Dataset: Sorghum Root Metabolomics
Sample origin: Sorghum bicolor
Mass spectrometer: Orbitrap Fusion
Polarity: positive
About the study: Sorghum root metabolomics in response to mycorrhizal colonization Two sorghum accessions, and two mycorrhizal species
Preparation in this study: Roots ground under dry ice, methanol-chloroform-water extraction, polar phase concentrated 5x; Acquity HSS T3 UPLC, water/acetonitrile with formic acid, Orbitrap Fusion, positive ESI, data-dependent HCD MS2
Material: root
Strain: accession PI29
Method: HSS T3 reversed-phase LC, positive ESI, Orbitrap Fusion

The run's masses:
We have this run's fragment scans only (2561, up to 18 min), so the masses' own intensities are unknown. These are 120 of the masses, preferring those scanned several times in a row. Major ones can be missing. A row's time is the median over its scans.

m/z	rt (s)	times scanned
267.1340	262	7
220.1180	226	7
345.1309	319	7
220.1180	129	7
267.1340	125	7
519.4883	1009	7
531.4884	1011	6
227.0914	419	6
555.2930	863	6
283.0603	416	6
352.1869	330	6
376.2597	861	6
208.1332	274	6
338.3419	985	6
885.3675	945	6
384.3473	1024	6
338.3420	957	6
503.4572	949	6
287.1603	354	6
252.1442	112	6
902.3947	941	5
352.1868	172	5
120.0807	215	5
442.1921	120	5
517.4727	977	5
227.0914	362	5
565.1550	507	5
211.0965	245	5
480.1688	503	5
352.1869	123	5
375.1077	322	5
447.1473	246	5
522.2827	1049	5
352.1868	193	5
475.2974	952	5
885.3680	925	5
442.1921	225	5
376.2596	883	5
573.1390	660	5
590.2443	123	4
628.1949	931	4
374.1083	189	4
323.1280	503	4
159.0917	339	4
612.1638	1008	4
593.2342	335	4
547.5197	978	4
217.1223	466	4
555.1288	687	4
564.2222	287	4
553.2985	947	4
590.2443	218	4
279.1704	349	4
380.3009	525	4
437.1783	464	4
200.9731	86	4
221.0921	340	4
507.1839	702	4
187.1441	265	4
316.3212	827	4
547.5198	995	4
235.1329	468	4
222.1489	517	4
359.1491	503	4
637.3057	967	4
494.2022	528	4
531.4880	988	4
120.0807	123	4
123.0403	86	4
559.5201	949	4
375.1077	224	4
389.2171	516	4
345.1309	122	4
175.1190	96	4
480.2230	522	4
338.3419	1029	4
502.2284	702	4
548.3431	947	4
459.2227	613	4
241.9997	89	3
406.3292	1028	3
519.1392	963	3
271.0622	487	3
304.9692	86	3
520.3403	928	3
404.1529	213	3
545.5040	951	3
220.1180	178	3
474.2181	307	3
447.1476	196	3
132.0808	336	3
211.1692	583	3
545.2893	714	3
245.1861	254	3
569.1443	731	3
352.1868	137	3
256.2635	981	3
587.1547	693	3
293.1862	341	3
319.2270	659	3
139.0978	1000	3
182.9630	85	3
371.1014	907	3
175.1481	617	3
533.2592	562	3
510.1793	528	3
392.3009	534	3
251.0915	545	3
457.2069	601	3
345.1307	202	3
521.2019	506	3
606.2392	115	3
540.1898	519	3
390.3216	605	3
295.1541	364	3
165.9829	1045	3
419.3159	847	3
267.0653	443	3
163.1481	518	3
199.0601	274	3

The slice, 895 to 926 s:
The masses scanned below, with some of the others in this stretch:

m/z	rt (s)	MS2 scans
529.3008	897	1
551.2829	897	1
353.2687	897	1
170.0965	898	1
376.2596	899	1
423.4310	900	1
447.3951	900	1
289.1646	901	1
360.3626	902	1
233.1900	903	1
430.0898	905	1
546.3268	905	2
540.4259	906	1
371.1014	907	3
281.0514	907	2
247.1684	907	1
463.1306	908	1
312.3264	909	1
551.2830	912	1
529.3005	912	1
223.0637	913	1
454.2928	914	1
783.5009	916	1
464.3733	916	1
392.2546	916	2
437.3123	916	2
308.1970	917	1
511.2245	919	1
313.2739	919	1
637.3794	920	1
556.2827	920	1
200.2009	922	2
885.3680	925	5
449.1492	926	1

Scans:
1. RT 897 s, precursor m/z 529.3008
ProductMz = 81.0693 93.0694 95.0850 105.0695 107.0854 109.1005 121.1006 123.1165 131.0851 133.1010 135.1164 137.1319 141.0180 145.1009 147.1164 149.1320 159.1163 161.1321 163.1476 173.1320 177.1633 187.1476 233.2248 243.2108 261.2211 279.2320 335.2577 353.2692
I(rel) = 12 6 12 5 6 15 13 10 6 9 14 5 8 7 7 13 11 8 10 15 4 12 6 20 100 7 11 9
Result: Ion C27H45O10+, likely [M+H]+ of C27H44O10; structure open. Confidence 0.90. Class: Fatty Acyls.
Annotated peaks:
81.0693 C6H9+
93.0694 C7H9+
95.0850 C7H11+
105.0695 C8H9+
107.0854 C8H11+
109.1005 C8H13+
121.1006 C9H13+
123.1165 C9H15+
131.0851 C10H11+
133.1010 C10H13+
135.1164 C10H15+
137.1319 C10H17+
141.0180 C6H5O4+
145.1009 C11H13+
147.1164 C11H15+
149.1320 C11H17+
159.1163 C12H15+
161.1321 C12H17+
163.1476 C12H19+
173.1320 C13H17+
177.1633 C13H21+
187.1476 C14H19+
233.2248 C17H29+
243.2108 C18H27+
261.2211 C18H29O+
335.2577 C21H35O3+

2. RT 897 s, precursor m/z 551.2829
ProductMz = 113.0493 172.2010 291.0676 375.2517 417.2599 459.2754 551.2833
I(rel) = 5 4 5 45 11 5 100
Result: Appears at about the same time as scan 1, and together they fit one molecule, C27H44O10, as [M+H]+ there and [M+Na]+ here. The ion is then C27H44NaO10+.
Annotated peaks:
291.0676 C9H16NaO9+
375.2517 C23H35O4+
417.2599 C23H38NaO5+
551.2833 precursor

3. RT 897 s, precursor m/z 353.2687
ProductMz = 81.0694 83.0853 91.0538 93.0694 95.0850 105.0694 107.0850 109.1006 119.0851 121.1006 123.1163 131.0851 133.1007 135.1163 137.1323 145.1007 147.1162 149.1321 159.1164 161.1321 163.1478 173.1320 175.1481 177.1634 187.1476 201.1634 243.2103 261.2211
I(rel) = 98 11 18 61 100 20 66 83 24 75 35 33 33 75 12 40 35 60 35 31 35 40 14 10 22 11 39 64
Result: Composition C21H37O4+; not identified further. Confidence 1.00. Class: Fatty Acyls. May be an in-source fragment.
Annotated peaks:
81.0694 C6H9+
83.0853 C6H11+
91.0538 C7H7+
93.0694 C7H9+
95.0850 C7H11+
105.0694 C8H9+
107.0850 C8H11+
109.1006 C8H13+
119.0851 C9H11+
121.1006 C9H13+
123.1163 C9H15+
131.0851 C10H11+
133.1007 C10H13+
135.1163 C10H15+
137.1323 C10H17+
145.1007 C11H13+
147.1162 C11H15+
149.1321 C11H17+
159.1164 C12H15+
161.1321 C12H17+
163.1478 C12H19+
173.1320 C13H17+
175.1481 C13H19+
177.1634 C13H21+
187.1476 C14H19+
243.2103 C18H27+
261.2211 C18H29O+ (loss of C3H8O3)

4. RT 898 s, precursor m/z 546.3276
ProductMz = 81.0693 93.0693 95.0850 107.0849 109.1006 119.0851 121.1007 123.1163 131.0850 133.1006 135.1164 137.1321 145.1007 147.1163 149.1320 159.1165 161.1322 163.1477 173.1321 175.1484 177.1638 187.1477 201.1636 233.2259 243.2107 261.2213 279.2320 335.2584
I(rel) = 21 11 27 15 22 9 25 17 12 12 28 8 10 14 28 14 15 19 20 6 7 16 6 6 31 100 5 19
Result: Ion C27H48NO10+, likely [M+NH4]+ of C27H44O10; structure open. Confidence 0.96. Class: Fatty Acyls.
Annotated peaks:
81.0693 C6H9+
93.0693 C7H9+
95.0850 C7H11+
107.0849 C8H11+
109.1006 C8H13+
119.0851 C9H11+
121.1007 C9H13+
123.1163 C9H15+
131.0850 C10H11+
133.1006 C10H13+
135.1164 C10H15+
137.1321 C10H17+
145.1007 C11H13+
147.1163 C11H15+
149.1320 C11H17+
159.1165 C12H15+
161.1322 C12H17+
163.1477 C12H19+
173.1321 C13H17+
175.1484 C13H19+
177.1638 C13H21+
187.1477 C14H19+
201.1636 C15H21+
233.2259 C17H29+
243.2107 C18H27+
261.2213 C18H29O+

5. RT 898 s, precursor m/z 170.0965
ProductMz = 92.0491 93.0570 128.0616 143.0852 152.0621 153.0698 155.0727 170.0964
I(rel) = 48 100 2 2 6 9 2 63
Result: Composition C12H12N+; not identified further. Confidence 1.00. Class: Benzene and substituted derivatives.
Annotated peaks:
92.0491 C6H6N+ (loss of C6H6)
93.0570 C6H7N+•
153.0698 C12H9+ (loss of NH3)
170.0964 precursor

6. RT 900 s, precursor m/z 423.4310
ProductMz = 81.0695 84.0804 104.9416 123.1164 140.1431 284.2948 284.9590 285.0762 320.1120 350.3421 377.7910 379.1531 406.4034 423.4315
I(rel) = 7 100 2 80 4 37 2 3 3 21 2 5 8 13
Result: [M+H]+ of C27H54N2O; probably N-(2,2,6,6-tetramethylpiperidin-4-yl)octadecanamide, CCCCCCCCCCCCCCCCCC(=O)NC1CC(C)(C)NC(C)(C)C1 or a near isomer. Confidence 0.72. Class: Fatty Acyls.
Annotated peaks:
81.0695 C6H9+
84.0804 C5H10N+
123.1164 C9H15+
140.1431 C9H18N+
284.2948 C18H38NO+
406.4034 C27H52NO+ (loss of NH3)
423.4315 precursor

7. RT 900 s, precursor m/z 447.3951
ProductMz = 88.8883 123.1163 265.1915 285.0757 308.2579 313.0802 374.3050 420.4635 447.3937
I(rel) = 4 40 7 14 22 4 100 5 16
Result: Ion formula probably C28H51N2O2+. Confidence 0.60.
Annotated peaks:
123.1163 C9H15+
308.2579 C19H34NO2+
374.3050 C24H40NO2+ (loss of C4H11N)
447.3937 precursor

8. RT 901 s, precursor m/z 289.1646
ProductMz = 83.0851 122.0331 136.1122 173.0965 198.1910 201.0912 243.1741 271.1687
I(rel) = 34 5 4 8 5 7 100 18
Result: Composition C14H25O6+; not identified further. This scan alone may not settle the call. Much of the strong signal is not assigned to this ion.

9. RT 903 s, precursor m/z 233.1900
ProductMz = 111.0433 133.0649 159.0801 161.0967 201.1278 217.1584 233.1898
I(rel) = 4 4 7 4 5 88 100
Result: Ion C16H25O+, likely [M+H]+ of C16H24O; structure open. Confidence 0.77.
Annotated peaks:
133.0649 C9H9O+
217.1584 C15H21O+ (loss of CH4)
233.1898 precursor
Structure candidates for C16H24O [M+H]+, most likely first:
1-(3,5-ditert-butylphenyl)ethanone, CC(=O)c1cc(C(C)(C)C)cc(C(C)(C)C)c1 (0.10)
not listed (0.90)

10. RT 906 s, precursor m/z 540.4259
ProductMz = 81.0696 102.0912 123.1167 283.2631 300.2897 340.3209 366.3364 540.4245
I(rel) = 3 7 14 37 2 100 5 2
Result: Composition C31H58NO6+; not identified further.

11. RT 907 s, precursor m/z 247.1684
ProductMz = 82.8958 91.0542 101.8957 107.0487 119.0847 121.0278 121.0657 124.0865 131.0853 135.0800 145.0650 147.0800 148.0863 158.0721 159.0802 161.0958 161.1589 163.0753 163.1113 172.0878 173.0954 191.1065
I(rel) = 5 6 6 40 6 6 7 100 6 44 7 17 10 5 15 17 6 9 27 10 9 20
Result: The ion at 124.0865 would be the monomer if this is a proton-bound dimer. Fragments with one fitting formula: 163.1113 C11H15O+, 135.0800 C9H11O+, 131.0853 C10H11+, 121.0278 C7H5O2+, 119.0847 C9H11+, 107.0487 C7H7O+, 91.0542 C7H7+.

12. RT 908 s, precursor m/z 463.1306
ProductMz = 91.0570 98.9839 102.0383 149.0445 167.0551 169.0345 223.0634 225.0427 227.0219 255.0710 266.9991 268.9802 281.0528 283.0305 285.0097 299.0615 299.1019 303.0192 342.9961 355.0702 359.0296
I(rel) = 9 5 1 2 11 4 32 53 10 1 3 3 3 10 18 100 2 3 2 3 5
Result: Reads as siloxane background ion. Confidence 0.92.

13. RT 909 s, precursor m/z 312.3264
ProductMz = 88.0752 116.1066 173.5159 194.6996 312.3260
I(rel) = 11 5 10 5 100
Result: Ion C20H42NO+, likely [M+H]+ of C20H41NO; structure open. This scan alone may not settle the call. Confidence 0.82.
Annotated peaks:
88.0752 C4H10NO+
116.1066 C6H14NO+
312.3260 precursor
Structure candidates for C20H41NO [M+H]+, most likely first:
4-hexadecylmorpholine, CCCCCCCCCCCCCCCCN1CCOCC1 (0.43)
Icosanamide, CCCCCCCCCCCCCCCCCCCC(N)=O (0.11)
4-pentadecan-8-yl-1,4-oxazepane, CCCCCCCC(CCCCCCC)N1CCCOCC1 (0.04)
not listed (0.42)

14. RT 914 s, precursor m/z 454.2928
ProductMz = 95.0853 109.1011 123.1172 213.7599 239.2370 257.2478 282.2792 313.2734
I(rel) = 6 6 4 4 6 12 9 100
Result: LPE 16:0, C21H44NO7P, [M+H]+; lysophosphatidylethanolamine by its class-specific fragments.
Annotated peaks:
95.0853 C7H11+
109.1011 C8H13+
239.2370 C16H31O+
313.2734 C19H37O3+

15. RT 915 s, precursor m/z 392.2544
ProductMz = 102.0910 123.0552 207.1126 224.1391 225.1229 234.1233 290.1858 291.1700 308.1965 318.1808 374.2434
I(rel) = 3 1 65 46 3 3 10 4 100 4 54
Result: Composition C21H34N3O4+; not identified further. Confidence 1.00.
Annotated peaks:
207.1126 C11H15N2O2+
224.1391 C11H18N3O2+
290.1858 C16H24N3O2+
308.1965 C16H26N3O3+ (loss of C5H8O)
374.2434 C21H32N3O3+ (loss of H2O)

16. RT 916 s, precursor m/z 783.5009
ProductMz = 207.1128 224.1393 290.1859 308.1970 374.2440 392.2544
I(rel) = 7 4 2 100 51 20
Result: Ion formula probably C42H67N6O8+. Another ion of the same compound would help confirm this. Confidence 0.86.
Annotated peaks:
207.1128 C11H15N2O2+
224.1393 C11H18N3O2+
308.1970 C18H28O4+•
374.2440 C23H34O4+•
392.2544 C23H36O5+•

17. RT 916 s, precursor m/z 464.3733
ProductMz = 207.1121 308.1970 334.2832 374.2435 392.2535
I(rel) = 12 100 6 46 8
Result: Formula candidates: C28H50NO4+, score 0.12.

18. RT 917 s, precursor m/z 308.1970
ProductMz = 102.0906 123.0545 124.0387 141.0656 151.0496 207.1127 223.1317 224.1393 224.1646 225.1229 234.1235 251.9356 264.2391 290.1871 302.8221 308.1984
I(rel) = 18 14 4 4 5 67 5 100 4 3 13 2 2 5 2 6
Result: Composition C16H26N3O3+; not identified further. Confidence 1.00.
Annotated peaks:
102.0906 C5H12NO+
123.0545 C6H7N2O+
124.0387 C6H6NO2+
141.0656 C6H9N2O2+
151.0496 C7H7N2O2+
207.1127 C11H15N2O2+
223.1317 C13H19O3+ (loss of C3H7N3)
224.1393 C11H18N3O2+ (loss of C5H8O)
234.1235 C12H16N3O2+ (loss of C4H10O)
308.1984 precursor

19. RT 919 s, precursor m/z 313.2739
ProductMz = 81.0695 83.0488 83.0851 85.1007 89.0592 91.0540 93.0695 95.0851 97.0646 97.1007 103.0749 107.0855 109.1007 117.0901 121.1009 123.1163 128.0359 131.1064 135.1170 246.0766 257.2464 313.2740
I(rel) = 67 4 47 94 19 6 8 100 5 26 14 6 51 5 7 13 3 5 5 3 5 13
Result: Composition C19H37O3+; not identified further. Confidence 1.00. Class: Glycerolipids.
Annotated peaks:
81.0695 C6H9+
83.0851 C6H11+
85.1007 C6H13+
91.0540 C7H7+
93.0695 C7H9+
95.0851 C7H11+
97.0646 C6H9O+
97.1007 C7H13+
103.0749 C5H11O2+
107.0855 C8H11+
109.1007 C8H13+
117.0901 C6H13O2+
121.1009 C9H13+
123.1163 C9H15+
131.1064 C7H15O2+
135.1170 C10H15+
257.2464 C16H33O2+ (loss of C3H4O)
313.2740 precursor

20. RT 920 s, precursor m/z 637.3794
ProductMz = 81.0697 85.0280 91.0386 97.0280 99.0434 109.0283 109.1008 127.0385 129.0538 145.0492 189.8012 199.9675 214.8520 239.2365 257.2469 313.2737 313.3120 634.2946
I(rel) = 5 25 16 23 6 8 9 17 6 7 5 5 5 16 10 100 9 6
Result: Composition C31H57O13+; not identified further.

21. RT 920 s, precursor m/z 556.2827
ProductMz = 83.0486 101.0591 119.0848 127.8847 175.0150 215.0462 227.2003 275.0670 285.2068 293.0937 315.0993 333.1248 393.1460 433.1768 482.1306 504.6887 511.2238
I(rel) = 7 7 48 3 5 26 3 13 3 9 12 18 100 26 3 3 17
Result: Neutral losses: C2H7N to 511.2238. Fragments with one fitting formula: 119.0848 C9H11+, 101.0591 C5H9O2+, 83.0486 C5H7O+.

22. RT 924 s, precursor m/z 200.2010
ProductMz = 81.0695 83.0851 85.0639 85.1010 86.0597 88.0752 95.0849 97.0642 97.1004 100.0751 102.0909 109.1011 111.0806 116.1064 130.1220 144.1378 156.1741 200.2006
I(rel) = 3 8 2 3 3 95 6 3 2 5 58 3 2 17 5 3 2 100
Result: [M+H]+ of C12H25NO; probably Dodecanamide, CCCCCCCCCCCC(N)=O or a near isomer. Confidence 0.82. Class: Fatty Acyls.
Annotated peaks:
83.0851 C6H11+
88.0752 C4H10NO+
95.0849 C7H11+
100.0751 C5H10NO+
102.0909 C5H12NO+ (loss of C7H14)
116.1064 C6H14NO+ (loss of C6H12)
130.1220 C7H16NO+ (loss of C5H10)
200.2006 precursor

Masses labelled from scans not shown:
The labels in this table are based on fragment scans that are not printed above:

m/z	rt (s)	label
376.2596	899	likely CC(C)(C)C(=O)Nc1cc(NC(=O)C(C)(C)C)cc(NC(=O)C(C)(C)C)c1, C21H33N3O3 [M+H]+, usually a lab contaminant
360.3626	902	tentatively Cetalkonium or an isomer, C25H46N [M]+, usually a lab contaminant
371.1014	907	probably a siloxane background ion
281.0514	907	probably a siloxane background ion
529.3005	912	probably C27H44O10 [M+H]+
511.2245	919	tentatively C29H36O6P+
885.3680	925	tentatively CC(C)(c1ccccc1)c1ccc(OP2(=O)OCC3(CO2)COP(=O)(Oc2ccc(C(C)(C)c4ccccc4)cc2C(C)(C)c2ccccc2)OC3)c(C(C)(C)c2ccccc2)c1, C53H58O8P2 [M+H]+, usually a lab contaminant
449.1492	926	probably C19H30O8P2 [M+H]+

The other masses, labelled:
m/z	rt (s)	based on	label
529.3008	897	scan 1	probably C27H44O10 [M+H]+
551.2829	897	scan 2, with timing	probably [M+Na]+ of the molecule that gives 529.3008 (C27H44O10)
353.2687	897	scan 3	C21H37O4+
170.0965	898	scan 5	C12H12N+
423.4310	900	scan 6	likely N-(2,2,6,6-tetramethylpiperidin-4-yl)octadecanamide or an isomer, C27H54N2O [M+H]+, usually a lab contaminant
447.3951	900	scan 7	tentatively C28H51N2O2+
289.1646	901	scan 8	probably C14H25O6+ (the spectrum may be mixed)
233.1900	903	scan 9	probably C16H24O [M+H]+
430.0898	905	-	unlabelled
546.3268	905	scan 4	probably C27H44O10 [M+NH4]+
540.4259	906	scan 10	probably C31H58NO6+
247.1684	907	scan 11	unlabelled
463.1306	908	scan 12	probably a siloxane background ion
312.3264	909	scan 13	probably C20H41NO [M+H]+
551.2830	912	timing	probably [M+Na]+ of the molecule that gives 529.3005 (C27H44O10)
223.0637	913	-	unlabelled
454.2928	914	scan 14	LPE 16:0, C21H44NO7P [M+H]+
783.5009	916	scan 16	tentatively C42H67N6O8+
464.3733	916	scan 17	unlabelled
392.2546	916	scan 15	C21H34N3O4+
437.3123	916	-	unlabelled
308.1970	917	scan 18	C16H26N3O3+
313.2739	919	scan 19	C19H37O3+
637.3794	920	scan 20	probably C31H57O13+
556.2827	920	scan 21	unlabelled
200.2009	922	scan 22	likely Dodecanamide or an isomer, C12H25NO [M+H]+, usually a lab contaminant

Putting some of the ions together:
- At 897 s, 2 masses probably come from one molecule, C27H44O10: 529.3008 [M+H]+ and 551.2829 [M+Na]+.
- At 912 s, 2 masses probably come from one molecule, C27H44O10: 529.3005 [M+H]+ and 551.2830 [M+Na]+.